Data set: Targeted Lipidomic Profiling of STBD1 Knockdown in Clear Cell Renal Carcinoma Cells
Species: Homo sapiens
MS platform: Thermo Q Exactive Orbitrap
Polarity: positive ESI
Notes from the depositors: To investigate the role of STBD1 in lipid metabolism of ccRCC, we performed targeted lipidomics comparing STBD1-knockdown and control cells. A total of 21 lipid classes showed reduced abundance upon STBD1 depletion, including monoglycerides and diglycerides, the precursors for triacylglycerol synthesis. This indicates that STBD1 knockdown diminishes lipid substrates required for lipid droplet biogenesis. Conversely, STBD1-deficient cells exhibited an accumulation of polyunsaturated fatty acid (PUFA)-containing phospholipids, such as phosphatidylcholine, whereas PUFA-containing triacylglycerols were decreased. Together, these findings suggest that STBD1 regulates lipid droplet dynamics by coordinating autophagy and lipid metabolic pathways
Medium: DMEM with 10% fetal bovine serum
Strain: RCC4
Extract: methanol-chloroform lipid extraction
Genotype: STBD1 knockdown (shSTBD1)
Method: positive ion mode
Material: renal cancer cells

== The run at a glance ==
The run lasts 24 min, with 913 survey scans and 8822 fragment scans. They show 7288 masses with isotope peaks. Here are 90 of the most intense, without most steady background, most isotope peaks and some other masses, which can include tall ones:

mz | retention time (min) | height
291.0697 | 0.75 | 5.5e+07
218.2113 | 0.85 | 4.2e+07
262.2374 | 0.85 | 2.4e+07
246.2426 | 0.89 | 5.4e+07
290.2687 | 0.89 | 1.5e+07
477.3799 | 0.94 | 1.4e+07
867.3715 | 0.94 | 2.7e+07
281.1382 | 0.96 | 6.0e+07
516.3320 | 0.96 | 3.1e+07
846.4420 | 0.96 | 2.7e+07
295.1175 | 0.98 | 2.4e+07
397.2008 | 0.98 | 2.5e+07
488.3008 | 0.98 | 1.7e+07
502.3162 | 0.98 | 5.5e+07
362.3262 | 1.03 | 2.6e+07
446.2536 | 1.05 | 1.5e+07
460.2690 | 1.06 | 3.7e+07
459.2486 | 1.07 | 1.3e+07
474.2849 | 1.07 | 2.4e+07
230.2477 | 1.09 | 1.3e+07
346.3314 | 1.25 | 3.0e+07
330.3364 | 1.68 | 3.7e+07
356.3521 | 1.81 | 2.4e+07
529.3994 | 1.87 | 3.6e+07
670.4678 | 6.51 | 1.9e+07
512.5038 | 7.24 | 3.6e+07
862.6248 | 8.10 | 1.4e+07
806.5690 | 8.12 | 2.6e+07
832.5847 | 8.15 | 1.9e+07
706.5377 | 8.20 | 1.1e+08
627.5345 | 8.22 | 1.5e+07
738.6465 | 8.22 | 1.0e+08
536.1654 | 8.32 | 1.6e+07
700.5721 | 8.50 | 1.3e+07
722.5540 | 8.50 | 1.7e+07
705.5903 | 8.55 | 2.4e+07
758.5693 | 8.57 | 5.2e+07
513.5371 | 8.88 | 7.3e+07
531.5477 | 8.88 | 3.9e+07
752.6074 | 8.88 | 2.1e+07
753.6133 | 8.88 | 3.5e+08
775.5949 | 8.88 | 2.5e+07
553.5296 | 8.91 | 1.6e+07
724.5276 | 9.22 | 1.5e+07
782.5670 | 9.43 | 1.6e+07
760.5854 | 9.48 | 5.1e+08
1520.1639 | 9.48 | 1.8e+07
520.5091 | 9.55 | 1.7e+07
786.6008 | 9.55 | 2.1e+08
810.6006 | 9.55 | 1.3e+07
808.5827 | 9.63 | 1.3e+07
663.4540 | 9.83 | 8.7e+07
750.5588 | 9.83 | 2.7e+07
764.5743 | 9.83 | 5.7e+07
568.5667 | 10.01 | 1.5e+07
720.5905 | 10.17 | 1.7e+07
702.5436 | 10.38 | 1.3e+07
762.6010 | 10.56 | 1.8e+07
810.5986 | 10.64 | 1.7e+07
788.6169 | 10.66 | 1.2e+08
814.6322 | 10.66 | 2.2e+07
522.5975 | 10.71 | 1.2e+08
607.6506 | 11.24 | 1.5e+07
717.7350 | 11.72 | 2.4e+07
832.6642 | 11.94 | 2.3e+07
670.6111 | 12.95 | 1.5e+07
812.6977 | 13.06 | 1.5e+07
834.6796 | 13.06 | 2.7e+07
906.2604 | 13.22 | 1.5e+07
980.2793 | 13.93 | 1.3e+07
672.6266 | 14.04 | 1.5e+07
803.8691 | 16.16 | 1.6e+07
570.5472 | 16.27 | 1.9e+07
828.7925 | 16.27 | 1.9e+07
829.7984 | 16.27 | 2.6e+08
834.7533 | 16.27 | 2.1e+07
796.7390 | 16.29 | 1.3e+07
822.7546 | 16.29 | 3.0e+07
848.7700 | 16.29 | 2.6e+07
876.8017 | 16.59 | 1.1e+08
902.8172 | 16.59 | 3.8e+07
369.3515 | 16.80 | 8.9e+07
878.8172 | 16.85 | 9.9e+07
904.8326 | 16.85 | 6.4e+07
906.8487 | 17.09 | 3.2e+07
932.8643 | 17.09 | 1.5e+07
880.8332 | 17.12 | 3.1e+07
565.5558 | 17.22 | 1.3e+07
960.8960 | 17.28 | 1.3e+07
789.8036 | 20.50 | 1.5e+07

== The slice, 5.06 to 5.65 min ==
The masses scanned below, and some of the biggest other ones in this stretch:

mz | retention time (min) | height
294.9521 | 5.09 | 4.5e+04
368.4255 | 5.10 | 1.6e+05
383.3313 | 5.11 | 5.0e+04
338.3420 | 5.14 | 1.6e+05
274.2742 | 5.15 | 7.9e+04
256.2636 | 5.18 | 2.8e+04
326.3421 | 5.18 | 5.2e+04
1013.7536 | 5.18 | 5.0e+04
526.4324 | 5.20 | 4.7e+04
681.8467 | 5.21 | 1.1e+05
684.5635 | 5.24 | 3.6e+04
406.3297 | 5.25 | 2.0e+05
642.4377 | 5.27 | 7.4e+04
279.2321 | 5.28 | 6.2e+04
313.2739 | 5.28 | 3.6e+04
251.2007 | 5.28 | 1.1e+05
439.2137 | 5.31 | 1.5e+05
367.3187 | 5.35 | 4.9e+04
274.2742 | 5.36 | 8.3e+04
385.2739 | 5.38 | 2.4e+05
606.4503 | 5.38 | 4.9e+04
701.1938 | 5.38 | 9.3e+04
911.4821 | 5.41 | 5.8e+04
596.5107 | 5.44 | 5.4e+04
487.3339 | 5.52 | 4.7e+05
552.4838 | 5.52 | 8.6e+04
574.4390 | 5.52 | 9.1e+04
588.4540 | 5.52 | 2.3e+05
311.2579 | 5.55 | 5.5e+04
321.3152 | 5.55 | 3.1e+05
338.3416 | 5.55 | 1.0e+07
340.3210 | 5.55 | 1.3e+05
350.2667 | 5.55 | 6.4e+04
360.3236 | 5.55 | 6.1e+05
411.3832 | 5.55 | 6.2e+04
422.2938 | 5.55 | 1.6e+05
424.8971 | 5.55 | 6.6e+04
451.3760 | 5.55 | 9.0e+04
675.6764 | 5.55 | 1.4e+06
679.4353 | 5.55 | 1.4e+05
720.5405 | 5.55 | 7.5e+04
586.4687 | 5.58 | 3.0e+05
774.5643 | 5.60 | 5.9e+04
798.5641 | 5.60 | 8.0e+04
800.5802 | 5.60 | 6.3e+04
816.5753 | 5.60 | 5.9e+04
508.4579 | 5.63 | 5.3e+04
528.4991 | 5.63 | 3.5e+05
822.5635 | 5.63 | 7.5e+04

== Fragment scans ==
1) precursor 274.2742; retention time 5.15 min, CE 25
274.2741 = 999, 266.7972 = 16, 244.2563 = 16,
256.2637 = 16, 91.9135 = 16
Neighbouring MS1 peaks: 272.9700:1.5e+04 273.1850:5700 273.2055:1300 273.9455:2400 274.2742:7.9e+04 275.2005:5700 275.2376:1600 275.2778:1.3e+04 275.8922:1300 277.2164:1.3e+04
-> Best ion formula, uncertain: C16H36NO2+.

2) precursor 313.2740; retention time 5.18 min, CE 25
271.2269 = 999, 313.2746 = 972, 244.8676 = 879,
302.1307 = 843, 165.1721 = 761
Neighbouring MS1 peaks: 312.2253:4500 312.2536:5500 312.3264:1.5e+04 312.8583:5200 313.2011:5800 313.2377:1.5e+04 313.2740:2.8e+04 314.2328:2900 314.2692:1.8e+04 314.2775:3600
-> Best ion formula, uncertain: C19H37O3+. The spectrum may be mixed.

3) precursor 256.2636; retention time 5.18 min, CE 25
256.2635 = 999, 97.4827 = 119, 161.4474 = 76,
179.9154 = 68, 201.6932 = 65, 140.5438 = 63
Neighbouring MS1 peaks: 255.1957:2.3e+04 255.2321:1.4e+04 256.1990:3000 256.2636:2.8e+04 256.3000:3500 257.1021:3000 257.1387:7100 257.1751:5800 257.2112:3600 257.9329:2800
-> Best ion formula, uncertain: C16H34NO+. Another ion of the same compound would help confirm this.

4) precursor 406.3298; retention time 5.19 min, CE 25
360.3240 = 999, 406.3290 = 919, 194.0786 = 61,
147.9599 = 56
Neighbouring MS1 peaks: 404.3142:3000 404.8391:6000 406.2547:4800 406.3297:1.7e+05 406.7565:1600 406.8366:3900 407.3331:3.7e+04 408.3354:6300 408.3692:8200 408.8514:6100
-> Best ion formula, uncertain: C23H45NNaO3+.

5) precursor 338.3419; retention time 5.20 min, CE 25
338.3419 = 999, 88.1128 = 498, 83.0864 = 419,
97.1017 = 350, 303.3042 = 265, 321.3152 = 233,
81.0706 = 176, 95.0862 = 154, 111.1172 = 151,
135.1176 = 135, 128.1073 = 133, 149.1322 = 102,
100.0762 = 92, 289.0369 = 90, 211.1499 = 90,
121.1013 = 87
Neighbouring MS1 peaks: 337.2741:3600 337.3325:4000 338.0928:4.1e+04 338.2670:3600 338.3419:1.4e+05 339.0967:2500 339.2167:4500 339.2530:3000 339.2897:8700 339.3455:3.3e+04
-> Probably FA 22:1 amide, C22H43NO, as [M+H]+. Estimated probability 0.82.
Fragment ions:
  338.3419 C22H44NO+ (precursor)
  149.1322 C11H17+
  135.1176 C10H15+
  128.1073 C7H14NO+
  121.1013 C9H13+
  111.1172 C8H15+
  100.0762 C5H10NO+
  97.1017 C7H13+
  95.0862 C7H11+
  88.1128 C5H14N+
  83.0864 C6H11+
  81.0706 C6H9+

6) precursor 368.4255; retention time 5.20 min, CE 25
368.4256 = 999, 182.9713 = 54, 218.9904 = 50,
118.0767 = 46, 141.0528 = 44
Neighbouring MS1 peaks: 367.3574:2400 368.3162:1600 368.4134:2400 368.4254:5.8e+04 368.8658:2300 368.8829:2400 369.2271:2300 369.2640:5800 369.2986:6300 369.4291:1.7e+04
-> Best ion formula, uncertain: C25H54N+.

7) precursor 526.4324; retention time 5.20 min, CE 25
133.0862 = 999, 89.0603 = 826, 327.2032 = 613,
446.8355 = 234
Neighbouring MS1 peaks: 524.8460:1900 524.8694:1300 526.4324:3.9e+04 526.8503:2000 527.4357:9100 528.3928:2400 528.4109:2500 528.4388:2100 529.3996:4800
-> Best ion formula, uncertain: C27H60NO8+. A better scan would help confirm this. Estimated probability 0.73.
Fragment ions:
  327.2032 C14H31O8+

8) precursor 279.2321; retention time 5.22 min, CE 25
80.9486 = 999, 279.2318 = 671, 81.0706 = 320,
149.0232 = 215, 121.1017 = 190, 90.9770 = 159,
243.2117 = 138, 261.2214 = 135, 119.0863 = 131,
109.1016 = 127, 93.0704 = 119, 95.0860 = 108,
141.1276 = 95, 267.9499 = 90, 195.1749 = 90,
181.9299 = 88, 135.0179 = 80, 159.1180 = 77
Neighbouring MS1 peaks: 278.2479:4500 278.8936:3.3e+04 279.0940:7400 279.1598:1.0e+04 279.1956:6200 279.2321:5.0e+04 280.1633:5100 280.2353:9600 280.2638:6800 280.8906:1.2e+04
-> Ion formula C18H31O2+; adduct and structure open. The spectrum may be mixed.

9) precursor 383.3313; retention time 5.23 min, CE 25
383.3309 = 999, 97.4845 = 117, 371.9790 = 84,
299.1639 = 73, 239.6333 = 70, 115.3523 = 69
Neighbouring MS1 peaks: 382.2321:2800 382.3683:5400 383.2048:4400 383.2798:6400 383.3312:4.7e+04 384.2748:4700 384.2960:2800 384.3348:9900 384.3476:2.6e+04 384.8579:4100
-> Best ion formula, uncertain: C27H43O+. A better scan would help confirm this.

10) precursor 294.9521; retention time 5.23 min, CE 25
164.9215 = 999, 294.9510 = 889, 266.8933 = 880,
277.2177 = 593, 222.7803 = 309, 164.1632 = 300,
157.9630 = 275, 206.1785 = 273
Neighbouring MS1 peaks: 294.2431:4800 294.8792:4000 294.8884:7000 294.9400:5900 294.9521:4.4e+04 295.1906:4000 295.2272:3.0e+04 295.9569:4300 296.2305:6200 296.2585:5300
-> Reads as inorganic or metal-containing ion. A better scan would help confirm this. Estimated probability 0.78. The spectrum may be mixed.

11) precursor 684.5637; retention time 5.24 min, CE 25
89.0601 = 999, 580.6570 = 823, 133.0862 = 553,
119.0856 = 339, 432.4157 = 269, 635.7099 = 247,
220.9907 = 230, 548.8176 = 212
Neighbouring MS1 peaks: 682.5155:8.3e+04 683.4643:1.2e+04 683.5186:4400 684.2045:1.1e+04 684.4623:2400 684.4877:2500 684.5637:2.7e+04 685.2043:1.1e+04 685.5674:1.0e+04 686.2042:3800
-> [M+NH4]+ of C36H74O10; a weak lead is CCCCCCCCCCCCCCCCCCOCCOCCOCCOCCOCCOCCOCCOCCOCCO or something close to it. A better scan would help confirm this. Estimated probability 0.50.
Fragment ions:
  119.0856 C9H11+
Structure candidates for C36H74O10 [M+NH4]+, most likely first:
  CCCCCCCCCCCCCCCCCCOCCOCCOCCOCCOCCOCCOCCOCCOCCO 0.30
  something else 0.70

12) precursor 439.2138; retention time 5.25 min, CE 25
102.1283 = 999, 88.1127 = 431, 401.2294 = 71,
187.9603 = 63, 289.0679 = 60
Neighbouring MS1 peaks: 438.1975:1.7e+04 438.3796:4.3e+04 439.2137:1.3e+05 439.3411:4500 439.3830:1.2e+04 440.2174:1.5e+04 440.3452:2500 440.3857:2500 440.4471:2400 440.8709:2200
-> By mass alone: 102.1283 C6H16N+, 88.1127 C5H14N+.

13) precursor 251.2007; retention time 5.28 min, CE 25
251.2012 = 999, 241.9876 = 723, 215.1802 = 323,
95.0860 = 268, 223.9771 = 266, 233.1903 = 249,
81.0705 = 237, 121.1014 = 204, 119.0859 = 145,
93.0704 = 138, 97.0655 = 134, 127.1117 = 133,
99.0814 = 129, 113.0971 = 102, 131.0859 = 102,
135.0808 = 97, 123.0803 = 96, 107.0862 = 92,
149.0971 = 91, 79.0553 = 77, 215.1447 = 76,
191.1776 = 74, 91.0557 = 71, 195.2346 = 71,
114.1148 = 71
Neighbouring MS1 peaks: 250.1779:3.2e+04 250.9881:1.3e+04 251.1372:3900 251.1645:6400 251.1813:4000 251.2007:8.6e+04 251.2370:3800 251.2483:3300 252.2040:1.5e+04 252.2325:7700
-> Ion formula C16H27O2+; adduct and structure open. Estimated probability 0.91.
Fragment ions:
  251.2012 C16H27O2+ (precursor)
  233.1903 C16H25O+
  215.1802 C16H23+
  149.0971 C10H13O+
  135.0808 C9H11O+
  131.0859 C10H11+
  127.1117 C8H15O+
  123.0803 C8H11O+
  121.1014 C9H13+
  119.0859 C9H11+
  113.0971 C7H13O+
  107.0862 C8H11+
  99.0814 C6H11O+
  97.0655 C6H9O+
  95.0860 C7H11+
  93.0704 C7H9+
  81.0705 C6H9+
  79.0553 C6H7+

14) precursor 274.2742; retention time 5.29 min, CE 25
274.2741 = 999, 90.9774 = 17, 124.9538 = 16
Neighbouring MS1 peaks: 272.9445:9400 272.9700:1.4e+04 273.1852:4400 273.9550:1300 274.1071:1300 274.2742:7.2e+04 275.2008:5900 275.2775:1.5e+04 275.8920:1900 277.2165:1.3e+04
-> Best ion formula, uncertain: C16H36NO2+. A better scan would help confirm this.

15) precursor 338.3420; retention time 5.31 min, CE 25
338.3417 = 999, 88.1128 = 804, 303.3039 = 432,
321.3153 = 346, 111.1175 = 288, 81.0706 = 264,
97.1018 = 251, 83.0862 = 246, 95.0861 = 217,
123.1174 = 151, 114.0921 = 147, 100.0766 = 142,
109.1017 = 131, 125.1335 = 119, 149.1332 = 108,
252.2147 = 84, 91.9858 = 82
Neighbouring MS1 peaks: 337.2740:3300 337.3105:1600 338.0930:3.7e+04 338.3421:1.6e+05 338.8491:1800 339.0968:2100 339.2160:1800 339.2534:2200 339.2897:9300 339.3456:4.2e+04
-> Probably FA 22:1 amide, C22H43NO, as [M+H]+. Estimated probability 0.82.
Fragment ions:
  338.3417 C22H44NO+ (precursor)
  149.1332 C11H17+
  125.1335 C9H17+
  123.1174 C9H15+
  114.0921 C6H12NO+
  111.1175 C8H15+
  109.1017 C8H13+
  100.0766 C5H10NO+
  97.1018 C7H13+
  95.0861 C7H11+
  88.1128 C5H14N+
  83.0862 C6H11+
  81.0706 C6H9+

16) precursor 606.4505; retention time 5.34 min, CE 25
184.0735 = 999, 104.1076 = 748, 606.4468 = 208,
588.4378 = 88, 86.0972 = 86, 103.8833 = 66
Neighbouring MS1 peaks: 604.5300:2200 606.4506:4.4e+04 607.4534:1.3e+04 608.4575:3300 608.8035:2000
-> Fragments are those of a lysophosphatidylcholine. Mass fits LPC 24:1, C32H64NO7P, as [M+H]+. The chain is known only by its carbons and double bonds.
Fragment ions:
  606.4468 C32H65NO7P+ (precursor)
  184.0735 C5H15NO4P+
  104.1076 C5H14NO+
  86.0972 C5H12N+

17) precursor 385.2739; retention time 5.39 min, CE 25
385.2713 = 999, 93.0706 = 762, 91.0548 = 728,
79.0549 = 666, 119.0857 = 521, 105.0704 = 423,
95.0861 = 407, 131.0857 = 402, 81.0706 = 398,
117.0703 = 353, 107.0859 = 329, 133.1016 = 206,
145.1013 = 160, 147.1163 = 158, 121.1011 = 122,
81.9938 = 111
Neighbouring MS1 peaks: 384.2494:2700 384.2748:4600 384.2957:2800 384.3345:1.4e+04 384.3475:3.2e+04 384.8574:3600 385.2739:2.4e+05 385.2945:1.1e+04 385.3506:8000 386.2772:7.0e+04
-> Formula only (level 4): C25H36O3, [M+H]+.
Fragment ions:
  385.2713 C25H37O3+ (precursor)
  145.1013 C11H13+
  133.1016 C10H13+
  131.0857 C10H11+
  121.1011 C9H13+
  119.0857 C9H11+
  117.0703 C9H9+
  107.0859 C8H11+
  105.0704 C8H9+
  95.0861 C7H11+
  93.0706 C7H9+
  91.0548 C7H7+
  81.0706 C6H9+
  79.0549 C6H7+

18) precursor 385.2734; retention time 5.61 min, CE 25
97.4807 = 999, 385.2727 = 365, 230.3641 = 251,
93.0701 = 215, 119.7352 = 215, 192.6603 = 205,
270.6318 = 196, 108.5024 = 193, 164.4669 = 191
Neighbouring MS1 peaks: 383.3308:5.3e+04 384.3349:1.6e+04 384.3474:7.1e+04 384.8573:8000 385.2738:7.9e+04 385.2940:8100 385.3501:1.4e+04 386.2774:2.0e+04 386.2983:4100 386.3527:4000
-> Ion formula C25H37O3+; adduct and structure open. A better scan would help confirm this. Some main peaks are unassigned, so the spectrum may be mixed.

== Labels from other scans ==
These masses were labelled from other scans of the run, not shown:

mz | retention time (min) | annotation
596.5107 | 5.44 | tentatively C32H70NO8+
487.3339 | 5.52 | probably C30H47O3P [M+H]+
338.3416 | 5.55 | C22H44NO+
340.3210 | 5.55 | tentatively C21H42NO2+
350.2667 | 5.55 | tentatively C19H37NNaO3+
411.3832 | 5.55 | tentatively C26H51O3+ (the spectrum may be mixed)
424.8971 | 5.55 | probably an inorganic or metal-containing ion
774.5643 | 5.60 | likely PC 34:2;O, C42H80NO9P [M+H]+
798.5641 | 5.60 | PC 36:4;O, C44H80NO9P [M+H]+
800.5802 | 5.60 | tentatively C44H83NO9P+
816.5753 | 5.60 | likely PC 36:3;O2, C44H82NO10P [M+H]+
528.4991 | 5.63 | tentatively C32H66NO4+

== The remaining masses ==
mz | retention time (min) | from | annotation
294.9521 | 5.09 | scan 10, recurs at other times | probably an inorganic or metal-containing ion (perhaps background, or a peak's tail)
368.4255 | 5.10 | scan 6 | tentatively C25H54N+
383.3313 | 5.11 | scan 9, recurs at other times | tentatively C27H43O+ (perhaps background, or a peak's tail)
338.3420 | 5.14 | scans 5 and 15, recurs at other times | likely FA 22:1 amide, C22H43NO [M+H]+, usually a lab contaminant (perhaps background, or a peak's tail)
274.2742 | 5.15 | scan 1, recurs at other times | tentatively C16H36NO2+ (perhaps background, or a peak's tail)
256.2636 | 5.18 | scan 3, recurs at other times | tentatively C16H34NO+ (perhaps background, or a peak's tail)
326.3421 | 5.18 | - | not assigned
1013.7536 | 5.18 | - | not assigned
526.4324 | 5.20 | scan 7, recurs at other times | tentatively C27H60NO8+ (perhaps background, or a peak's tail)
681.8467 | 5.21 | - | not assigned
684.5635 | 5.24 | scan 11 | tentatively CCCCCCCCCCCCCCCCCCOCCOCCOCCOCCOCCOCCOCCOCCOCCO or an isomer, C36H74O10 [M+NH4]+, usually a lab contaminant
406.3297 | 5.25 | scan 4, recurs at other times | tentatively C23H45NNaO3+ (perhaps background, or a peak's tail)
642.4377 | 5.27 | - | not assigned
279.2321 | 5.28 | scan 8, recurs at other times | probably C18H31O2+ (the spectrum may be mixed) (perhaps background, or a peak's tail)
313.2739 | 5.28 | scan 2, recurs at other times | tentatively C19H37O3+ (the spectrum may be mixed) (perhaps background, or a peak's tail)
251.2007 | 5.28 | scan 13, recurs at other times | C16H27O2+ (perhaps background, or a peak's tail)
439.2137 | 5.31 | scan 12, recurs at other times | not assigned (perhaps background, or a peak's tail)
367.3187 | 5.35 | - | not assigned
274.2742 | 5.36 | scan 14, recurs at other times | tentatively C16H36NO2+ (perhaps background, or a peak's tail)
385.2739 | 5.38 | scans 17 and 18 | probably C25H36O3 [M+H]+
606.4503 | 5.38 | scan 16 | LPC 24:1, C32H64NO7P [M+H]+
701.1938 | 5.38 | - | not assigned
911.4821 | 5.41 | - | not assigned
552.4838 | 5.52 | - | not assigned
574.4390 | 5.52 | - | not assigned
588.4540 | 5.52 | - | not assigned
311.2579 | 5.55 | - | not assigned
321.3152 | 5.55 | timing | probably [M+H-NH3]+ of the molecule that gives 338.3416 (C22H43NO)
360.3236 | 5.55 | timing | probably [M+Na]+ of the molecule that gives 338.3416 (C22H43NO)
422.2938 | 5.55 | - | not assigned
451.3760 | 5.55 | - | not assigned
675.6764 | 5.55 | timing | probably [2M+H]+ of the molecule that gives 338.3416 (C22H43NO)
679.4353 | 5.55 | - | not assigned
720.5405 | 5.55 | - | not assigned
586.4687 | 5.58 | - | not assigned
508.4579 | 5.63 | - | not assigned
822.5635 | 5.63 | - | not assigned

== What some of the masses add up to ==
- At 5.55 min, 4 masses probably come from one molecule, C22H43NO: 338.3416 [M+H]+, 360.3236 [M+Na]+, 675.6764 [2M+H]+ and 321.3152 [M+H-NH3]+.